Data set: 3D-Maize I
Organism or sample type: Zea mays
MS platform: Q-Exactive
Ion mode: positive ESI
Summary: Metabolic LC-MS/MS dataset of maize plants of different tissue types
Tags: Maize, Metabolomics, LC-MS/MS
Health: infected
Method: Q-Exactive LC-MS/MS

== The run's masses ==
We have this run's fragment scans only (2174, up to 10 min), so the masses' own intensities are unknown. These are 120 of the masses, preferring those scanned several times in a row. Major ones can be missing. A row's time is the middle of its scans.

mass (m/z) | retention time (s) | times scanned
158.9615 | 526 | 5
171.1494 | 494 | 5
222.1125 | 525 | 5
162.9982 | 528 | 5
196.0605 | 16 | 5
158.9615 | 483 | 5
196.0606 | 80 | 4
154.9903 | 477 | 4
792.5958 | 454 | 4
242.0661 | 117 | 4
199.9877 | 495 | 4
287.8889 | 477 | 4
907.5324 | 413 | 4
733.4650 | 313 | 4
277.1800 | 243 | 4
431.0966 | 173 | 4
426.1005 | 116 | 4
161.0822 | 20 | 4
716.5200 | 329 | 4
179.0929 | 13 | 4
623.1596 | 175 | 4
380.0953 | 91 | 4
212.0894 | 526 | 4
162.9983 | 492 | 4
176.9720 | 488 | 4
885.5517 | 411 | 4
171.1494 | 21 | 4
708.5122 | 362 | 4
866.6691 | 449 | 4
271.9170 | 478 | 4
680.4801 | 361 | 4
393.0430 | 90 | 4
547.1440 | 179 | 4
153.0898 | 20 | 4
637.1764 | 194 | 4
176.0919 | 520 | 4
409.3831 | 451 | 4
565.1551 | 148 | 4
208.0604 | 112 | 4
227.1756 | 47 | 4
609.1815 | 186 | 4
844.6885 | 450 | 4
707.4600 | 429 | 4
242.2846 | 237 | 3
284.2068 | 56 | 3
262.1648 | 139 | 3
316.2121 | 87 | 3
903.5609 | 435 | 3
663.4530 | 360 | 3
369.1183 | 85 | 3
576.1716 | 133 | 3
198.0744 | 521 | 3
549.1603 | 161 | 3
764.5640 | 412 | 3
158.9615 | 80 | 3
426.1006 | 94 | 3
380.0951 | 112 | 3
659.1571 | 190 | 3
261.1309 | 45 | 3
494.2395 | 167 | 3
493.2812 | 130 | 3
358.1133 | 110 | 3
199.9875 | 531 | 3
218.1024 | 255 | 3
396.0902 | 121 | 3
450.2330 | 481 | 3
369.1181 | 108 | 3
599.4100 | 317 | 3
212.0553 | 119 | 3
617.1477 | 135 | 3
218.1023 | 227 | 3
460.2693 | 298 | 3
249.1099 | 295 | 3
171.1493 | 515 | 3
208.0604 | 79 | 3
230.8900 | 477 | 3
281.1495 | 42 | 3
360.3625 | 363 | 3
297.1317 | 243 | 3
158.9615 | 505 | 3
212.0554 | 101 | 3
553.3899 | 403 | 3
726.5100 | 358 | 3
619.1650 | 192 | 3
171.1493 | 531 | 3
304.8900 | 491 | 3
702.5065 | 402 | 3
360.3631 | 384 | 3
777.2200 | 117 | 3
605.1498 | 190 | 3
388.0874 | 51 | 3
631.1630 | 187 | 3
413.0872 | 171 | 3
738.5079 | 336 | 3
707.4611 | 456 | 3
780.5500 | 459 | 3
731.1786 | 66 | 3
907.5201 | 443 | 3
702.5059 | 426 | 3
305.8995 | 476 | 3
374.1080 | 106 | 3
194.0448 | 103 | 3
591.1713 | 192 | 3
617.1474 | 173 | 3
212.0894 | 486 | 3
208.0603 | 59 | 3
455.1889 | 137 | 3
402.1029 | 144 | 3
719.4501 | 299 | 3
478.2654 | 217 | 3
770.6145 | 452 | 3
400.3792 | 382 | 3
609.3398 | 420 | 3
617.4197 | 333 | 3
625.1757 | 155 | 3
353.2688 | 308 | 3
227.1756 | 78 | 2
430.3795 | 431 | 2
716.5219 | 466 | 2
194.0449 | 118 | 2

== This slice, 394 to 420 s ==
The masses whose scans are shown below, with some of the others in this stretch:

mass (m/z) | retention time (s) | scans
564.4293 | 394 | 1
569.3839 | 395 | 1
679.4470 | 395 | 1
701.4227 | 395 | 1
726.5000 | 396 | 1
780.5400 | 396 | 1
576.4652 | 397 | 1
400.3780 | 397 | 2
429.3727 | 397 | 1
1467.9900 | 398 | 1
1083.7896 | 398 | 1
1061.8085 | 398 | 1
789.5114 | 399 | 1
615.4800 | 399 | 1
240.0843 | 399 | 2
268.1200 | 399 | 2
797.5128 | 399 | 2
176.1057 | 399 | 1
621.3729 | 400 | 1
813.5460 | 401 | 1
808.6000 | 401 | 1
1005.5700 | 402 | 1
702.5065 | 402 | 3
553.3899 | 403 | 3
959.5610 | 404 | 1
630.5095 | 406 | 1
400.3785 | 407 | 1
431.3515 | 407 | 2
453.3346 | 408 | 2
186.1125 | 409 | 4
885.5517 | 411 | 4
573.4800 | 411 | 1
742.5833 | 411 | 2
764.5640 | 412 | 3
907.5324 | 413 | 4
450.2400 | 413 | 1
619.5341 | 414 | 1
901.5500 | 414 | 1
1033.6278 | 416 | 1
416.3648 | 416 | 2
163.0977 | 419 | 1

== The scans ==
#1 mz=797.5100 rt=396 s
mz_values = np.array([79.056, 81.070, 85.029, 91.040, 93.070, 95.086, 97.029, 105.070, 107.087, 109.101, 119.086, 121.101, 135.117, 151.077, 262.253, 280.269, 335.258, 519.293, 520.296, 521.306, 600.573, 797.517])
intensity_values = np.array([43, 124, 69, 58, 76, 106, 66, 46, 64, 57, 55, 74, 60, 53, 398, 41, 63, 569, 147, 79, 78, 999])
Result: Small ions: 135.117 C10H15+, 121.101 C9H13+, 119.086 C9H11+, 109.101 C8H13+, 105.070 C8H9+, 97.029 C5H5O2+, 95.086 C7H11+, 93.070 C7H9+, 91.040 C3H7O3+, 85.029 C4H5O2+, 81.070 C6H9+.

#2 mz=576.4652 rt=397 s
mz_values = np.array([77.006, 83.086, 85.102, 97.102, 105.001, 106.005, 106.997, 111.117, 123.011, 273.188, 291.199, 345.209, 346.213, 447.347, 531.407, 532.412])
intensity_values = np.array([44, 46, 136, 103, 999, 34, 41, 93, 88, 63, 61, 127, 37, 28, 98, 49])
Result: Likely formula C32H62O5S ([M+NH4]+, ion C32H66NO5S+). Class: Carboxylic acids and derivatives.
Possible structures for C32H62O5S [M+NH4]+ (probability): CCCCCCCCCCCCCCOC(=O)CCS(=O)CCC(=O)OCCCCCCCCCCCC (in silico) (0.19) | none of these (0.81)
Peak formulas, by exact mass: 531.407 = C30H59O5S+ (loss of C2H7N) | 291.199 = C15H31O3S+ | 273.188 = C15H29O2S+ | 123.011 = C3H7O3S+ | 111.117 = C8H15+ | 105.001 = C3H5O2S+ | 97.102 = C7H13+ | 85.102 = C6H13+ | 83.086 = C6H11+ | 77.006 = C2H5OS+

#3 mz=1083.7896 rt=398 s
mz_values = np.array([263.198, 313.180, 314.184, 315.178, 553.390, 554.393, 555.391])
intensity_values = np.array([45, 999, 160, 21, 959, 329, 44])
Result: Tentative composition C60H116NaO10S2+. Another ion of the same compound would help confirm this. Some main peaks are unassigned, so the spectrum may be mixed.

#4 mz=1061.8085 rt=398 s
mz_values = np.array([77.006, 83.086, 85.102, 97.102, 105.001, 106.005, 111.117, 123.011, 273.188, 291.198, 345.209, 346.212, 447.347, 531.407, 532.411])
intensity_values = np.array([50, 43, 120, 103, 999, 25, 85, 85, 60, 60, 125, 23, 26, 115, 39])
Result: Tentative composition C60H117O10S2+.
Peak formulas, by exact mass: 345.209 = C18H33O4S+ | 291.198 = C15H31O3S+ | 273.188 = C15H29O2S+ | 123.011 = C3H7O3S+ | 111.117 = C8H15+ | 105.001 = C3H5O2S+ | 97.102 = C7H13+ | 85.102 = C6H13+ | 83.086 = C6H11+ | 77.006 = C2H5OS+

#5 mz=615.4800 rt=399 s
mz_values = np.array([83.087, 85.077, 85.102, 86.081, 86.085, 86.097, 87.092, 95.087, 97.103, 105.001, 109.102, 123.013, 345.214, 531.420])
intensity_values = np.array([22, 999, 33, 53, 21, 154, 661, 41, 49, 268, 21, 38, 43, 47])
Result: Small ions: 87.092 C4H11N2+, 86.097 C5H12N+, 85.077 C4H9N2+.

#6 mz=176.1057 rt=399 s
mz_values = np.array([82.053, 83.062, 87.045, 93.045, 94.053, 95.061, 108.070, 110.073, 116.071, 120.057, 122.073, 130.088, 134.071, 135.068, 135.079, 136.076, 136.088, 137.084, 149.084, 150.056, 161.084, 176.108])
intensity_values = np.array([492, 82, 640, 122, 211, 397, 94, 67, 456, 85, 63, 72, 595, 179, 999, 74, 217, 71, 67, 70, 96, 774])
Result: Tentative composition C11H14NO+.

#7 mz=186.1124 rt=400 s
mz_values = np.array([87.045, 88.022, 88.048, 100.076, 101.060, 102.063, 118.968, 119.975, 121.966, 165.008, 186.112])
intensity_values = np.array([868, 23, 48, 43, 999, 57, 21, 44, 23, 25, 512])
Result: The ion is C9H16NO3+.
Peak formulas, by exact mass: 186.112 = C9H16NO3+ (precursor) | 101.060 = C5H9O2+ (loss of C4H7NO) | 100.076 = C5H10NO+ (loss of C4H6O2) | 87.045 = C4H7O2+ (loss of C5H9NO)

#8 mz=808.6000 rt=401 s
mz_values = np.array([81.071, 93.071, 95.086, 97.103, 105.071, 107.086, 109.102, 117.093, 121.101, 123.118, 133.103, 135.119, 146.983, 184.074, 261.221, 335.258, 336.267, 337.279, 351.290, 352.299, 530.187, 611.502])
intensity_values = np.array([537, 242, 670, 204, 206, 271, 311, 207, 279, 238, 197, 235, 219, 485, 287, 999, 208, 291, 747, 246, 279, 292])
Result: Small ions: 121.101 C9H13+, 109.102 C8H13+, 107.086 C8H11+, 95.086 C7H11+.

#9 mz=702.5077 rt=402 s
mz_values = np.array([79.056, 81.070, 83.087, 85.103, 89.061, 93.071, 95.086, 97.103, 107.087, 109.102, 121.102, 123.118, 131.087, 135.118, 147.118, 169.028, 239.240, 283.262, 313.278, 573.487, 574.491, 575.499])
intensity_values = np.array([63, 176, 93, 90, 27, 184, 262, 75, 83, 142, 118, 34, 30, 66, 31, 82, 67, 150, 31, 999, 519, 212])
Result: Tentative composition C38H73NO8P+.
Possible structures for C38H69O8P [M+NH4]+ (probability): CCC=CCC=CCC=CCCCCCCCC(=O)OC(COC(=O)CCCCCCCCCCCCCCC)COP(=O)(O)OC (0.13) | none of these (0.87)
Peak formulas, by exact mass: 573.487 = C37H65O4+ | 121.102 = C9H13+ | 109.102 = C8H13+ | 95.086 = C7H11+ | 93.071 = C7H9+ | 81.070 = C6H9+

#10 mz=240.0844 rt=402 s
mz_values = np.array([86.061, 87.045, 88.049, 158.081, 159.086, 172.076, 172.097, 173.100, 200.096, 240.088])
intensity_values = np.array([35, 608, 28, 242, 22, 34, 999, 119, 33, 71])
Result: Likely formula C9H15NO5 ([M+Na]+, ion C9H15NNaO5+). Another ion of the same compound would help confirm this.
Peak formulas, by exact mass: 172.097 = C8H14NO3+ (loss of CHNaO2) | 158.081 = C7H12NO3+ (loss of C2H3NaO2) | 87.045 = C4H7O2+

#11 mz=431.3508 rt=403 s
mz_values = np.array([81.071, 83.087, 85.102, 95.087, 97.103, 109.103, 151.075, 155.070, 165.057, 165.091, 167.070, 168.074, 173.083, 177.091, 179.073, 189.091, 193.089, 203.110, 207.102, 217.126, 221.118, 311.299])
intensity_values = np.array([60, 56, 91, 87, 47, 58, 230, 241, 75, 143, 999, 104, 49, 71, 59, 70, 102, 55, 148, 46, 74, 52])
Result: Tentative composition C28H47O3+. This scan alone may not settle the call.
Possible structures for C28H46O3 [M+H]+ (probability): CC(=CCC1=C(O)C(C)=C(C)C(=O)C1=O)CCCC(C)CCCC(C)CCCC(C)C (0.09) | CC1=C(C)C2=C(CCC(C)(CCCC(C)CCCC(C)CCCC(C)C)O2)C(=O)C1=O (0.08) | none of these (0.83)
Peak formulas, by exact mass: 221.118 = C13H17O3+ | 207.102 = C12H15O3+ | 189.091 = C12H13O2+ | 177.091 = C11H13O2+ | 167.070 = C9H11O3+ | 165.091 = C10H13O2+ | 155.070 = C8H11O3+ | 151.075 = C9H11O2+ | 85.102 = C6H13+ | 81.071 = C6H9+

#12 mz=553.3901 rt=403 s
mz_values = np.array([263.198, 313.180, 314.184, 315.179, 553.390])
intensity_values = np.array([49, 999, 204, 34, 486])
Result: Likely formula C30H58O5S ([M+Na]+, ion C30H58NaO5S+).
Possible structures for C30H58O5S [M+Na]+ (probability): Didodecyl 3,3'-sulphinylbispropionate, CCCCCCCCCCCCOC(=O)CC[S+]([O-])CCC(=O)OCCCCCCCCCCCC (0.37) | none of these (0.63)
Peak formulas, by exact mass: 553.390 = C30H58NaO5S+ (precursor) | 313.180 = C15H30NaO3S+ | 263.198 = C15H28NaO2+

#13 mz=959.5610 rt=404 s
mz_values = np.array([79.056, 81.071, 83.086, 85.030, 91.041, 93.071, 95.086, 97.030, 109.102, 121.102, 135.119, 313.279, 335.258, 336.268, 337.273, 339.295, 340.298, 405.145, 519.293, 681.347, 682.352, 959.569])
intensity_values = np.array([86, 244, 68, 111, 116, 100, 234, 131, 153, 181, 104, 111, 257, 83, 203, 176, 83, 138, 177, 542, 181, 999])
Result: Small ions: 121.102 C9H13+, 109.102 C8H13+, 95.086 C7H11+, 83.086 C6H11+, 81.071 C6H9+.

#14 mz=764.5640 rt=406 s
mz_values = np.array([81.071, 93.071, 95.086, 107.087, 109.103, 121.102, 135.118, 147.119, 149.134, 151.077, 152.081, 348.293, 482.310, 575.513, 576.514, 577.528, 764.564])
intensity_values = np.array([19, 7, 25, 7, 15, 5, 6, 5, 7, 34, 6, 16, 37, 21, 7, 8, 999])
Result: Tentative composition C42H79NNaO9+. This scan alone may not settle the call.

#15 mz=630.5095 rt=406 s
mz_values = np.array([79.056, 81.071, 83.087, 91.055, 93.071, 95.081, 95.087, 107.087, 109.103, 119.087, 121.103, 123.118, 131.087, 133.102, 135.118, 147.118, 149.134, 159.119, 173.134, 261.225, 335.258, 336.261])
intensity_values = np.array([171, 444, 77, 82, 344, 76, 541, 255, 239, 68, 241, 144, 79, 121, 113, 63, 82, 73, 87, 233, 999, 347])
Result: The ion is C39H68NO5+. Another ion of the same compound would help confirm this.

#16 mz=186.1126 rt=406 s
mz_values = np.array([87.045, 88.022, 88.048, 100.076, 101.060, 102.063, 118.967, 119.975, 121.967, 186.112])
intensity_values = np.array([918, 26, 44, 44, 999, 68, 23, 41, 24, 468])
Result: The ion is C9H16NO3+.
Peak formulas, by exact mass: 186.112 = C9H16NO3+ (precursor) | 101.060 = C5H9O2+ (loss of C4H7NO) | 100.076 = C5H10NO+ (loss of C4H6O2) | 87.045 = C4H7O2+ (loss of C5H9NO)

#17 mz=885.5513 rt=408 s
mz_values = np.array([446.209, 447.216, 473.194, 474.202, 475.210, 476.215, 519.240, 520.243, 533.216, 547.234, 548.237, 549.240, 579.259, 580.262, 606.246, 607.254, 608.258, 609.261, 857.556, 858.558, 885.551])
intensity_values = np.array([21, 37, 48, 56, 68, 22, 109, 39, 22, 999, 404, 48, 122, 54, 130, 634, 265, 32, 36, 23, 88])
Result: Likely formula C55H72N4O6 ([M+H]+, ion C55H73N4O6+).
Peak formulas, by exact mass: 885.551 = C55H73N4O6+ (precursor) | 607.254 = C35H35N4O6+ | 606.246 = C35H34N4O6+• | 579.259 = C34H35N4O5+ | 547.234 = C33H31N4O4+ | 519.240 = C32H31N4O3+ | 474.202 = C27H28N3O5+

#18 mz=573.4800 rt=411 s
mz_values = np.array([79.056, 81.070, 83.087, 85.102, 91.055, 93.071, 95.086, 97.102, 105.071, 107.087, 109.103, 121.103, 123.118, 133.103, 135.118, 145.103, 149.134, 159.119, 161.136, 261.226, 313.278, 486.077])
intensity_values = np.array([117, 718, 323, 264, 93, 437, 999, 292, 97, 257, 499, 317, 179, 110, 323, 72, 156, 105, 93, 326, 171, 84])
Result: Small ions: 123.118 C9H15+, 95.086 C7H11+, 91.055 C7H7+, 81.070 C6H9+.

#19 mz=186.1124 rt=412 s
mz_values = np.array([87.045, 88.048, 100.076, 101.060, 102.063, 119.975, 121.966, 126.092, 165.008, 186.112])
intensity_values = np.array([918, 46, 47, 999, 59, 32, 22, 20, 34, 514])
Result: The ion is C9H16NO3+.
Peak formulas, by exact mass: 186.112 = C9H16NO3+ (precursor) | 101.060 = C5H9O2+ (loss of C4H7NO) | 100.076 = C5H10NO+ (loss of C4H6O2) | 87.045 = C4H7O2+ (loss of C5H9NO)

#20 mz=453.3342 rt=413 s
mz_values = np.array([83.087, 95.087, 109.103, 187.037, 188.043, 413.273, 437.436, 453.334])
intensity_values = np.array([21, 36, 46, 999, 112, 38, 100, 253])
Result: Tentative composition C28H46NaO3+. Another ion of the same compound would help confirm this.
Peak formulas, by exact mass: 453.334 = C28H46NaO3+ (precursor) | 187.037 = C9H8NaO3+

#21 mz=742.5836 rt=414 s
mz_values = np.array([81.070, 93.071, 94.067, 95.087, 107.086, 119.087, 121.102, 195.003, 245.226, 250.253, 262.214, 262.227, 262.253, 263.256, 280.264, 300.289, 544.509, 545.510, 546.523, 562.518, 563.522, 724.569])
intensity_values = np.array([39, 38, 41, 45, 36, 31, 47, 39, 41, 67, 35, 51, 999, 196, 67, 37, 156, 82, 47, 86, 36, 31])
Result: Lipid HexCer 36:2;O3 (C42H79NO9, [M+H]+); chains and positions are not fixed.
Peak formulas, by exact mass: 562.518 = C36H68NO3+ | 546.523 = C36H68NO2+ | 545.510 = C40H65+ | 544.509 = C36H66NO2+ | 280.264 = C18H34NO+ | 262.253 = C18H32N+ | 250.253 = C17H32N+ | 245.226 = C18H29+ | 121.102 = C9H13+

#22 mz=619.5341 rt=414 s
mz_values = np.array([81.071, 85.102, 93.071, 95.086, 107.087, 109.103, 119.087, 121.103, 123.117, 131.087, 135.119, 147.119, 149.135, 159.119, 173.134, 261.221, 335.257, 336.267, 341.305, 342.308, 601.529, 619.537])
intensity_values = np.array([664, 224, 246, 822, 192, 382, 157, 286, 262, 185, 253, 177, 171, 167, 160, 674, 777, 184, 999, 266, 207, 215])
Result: Small ions: 123.117 C9H15+, 95.086 C7H11+, 81.071 C6H9+.

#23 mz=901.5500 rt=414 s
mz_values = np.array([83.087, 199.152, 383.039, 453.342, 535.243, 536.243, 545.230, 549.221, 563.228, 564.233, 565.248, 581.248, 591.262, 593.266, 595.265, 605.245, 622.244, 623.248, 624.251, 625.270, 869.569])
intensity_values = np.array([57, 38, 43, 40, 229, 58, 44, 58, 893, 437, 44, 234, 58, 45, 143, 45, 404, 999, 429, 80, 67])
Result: Tentative composition C55H73N4O7+.

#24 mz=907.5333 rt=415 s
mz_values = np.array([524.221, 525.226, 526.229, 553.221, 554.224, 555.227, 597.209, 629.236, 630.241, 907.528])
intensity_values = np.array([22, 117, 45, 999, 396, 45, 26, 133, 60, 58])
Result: Comes out with scan 17, and the two masses fit one molecule, C55H72N4O6, as [M+H]+ there and [M+Na]+ here. That would make the ion C55H72N4NaO6+.
Possible structures for C55H72N4O6 [M+Na]+ (probability): Pheophytin-b, C=Cc1c(C)c2cc3nc(c4c5[nH]c(cc6nc(cc1[nH]2)C(C=O)=C6CC)c(C)c5C(=O)C4C(=O)OC)C(CCC(=O)OCC=C(C)CCCC(C)CCCC(C)CCCC(C)C)C3C (0.13) | none of these (0.87)
Peak formulas, by exact mass: 907.528 = C55H72N4NaO6+ (precursor) | 629.236 = C35H34N4NaO6+ | 553.221 = C33H30N4NaO3+

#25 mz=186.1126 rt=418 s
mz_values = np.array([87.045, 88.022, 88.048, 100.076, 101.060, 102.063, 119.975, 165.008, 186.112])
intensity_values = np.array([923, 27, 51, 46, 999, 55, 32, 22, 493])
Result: The ion is C9H16NO3+.
Peak formulas, by exact mass: 186.112 = C9H16NO3+ (precursor) | 101.060 = C5H9O2+ (loss of C4H7NO) | 100.076 = C5H10NO+ (loss of C4H6O2) | 87.045 = C4H7O2+ (loss of C5H9NO)

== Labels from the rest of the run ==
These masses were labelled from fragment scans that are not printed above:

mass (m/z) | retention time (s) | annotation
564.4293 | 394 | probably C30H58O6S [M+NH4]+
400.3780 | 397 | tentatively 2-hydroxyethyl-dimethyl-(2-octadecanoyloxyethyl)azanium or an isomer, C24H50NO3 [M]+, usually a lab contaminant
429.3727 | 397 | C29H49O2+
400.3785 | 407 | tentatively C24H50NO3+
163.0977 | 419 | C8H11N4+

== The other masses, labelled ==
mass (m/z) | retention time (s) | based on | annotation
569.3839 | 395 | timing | probably [M+Na]+ of the molecule that gives 564.4293 (C30H58O6S)
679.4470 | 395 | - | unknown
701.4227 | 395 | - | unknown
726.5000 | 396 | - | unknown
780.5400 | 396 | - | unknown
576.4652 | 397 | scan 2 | probably C32H62O5S [M+NH4]+
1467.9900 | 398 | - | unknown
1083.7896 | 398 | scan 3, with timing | probably [2M+Na]+ of the molecule that gives 553.3899 (C30H58O5S)
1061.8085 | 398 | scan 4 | tentatively C60H117O10S2+
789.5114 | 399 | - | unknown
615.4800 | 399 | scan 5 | unknown
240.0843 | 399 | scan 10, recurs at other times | probably C9H15NO5 [M+Na]+ (perhaps background, or a peak's tail)
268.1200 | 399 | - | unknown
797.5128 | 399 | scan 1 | unknown
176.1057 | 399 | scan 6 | tentatively C11H14NO+
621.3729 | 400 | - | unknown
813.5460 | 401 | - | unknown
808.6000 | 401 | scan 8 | unknown
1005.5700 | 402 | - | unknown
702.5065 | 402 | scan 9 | tentatively C38H73NO8P+
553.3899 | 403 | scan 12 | probably C30H58O5S [M+Na]+
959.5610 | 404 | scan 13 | unknown
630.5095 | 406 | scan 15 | probably C39H68NO5+
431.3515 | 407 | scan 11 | tentatively C28H47O3+
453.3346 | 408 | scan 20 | tentatively C28H46NaO3+
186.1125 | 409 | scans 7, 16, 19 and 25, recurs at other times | C9H16NO3+ (perhaps background, or a peak's tail)
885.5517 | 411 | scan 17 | probably C55H72N4O6 [M+H]+
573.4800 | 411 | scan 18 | unknown
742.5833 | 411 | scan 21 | HexCer 36:2;O3, C42H79NO9 [M+H]+
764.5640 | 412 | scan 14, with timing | probably [M+Na]+ of the molecule that gives 742.5833 (HexCer 36:2;O3)
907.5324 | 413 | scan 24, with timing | probably [M+Na]+ of the molecule that gives 885.5517 (C55H72N4O6)
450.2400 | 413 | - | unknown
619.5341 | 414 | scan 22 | unknown
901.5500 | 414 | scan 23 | tentatively C55H73N4O7+
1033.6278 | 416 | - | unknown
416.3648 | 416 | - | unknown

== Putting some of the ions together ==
- At 394 s, 2 masses probably come from one molecule, C30H58O6S: 564.4293 [M+NH4]+ and 569.3839 [M+Na]+.
- At 403 s, 2 masses probably come from one molecule, C30H58O5S: 553.3899 [M+Na]+ and 1083.7896 [2M+Na]+.
- At 411 s, 2 masses probably come from one molecule, C55H72N4O6: 885.5517 [M+H]+ and 907.5324 [M+Na]+.
- At 411 s, 2 masses probably come from one molecule, HexCer 36:2;O3 (C42H79NO9): 742.5833 [M+H]+ and 764.5640 [M+Na]+.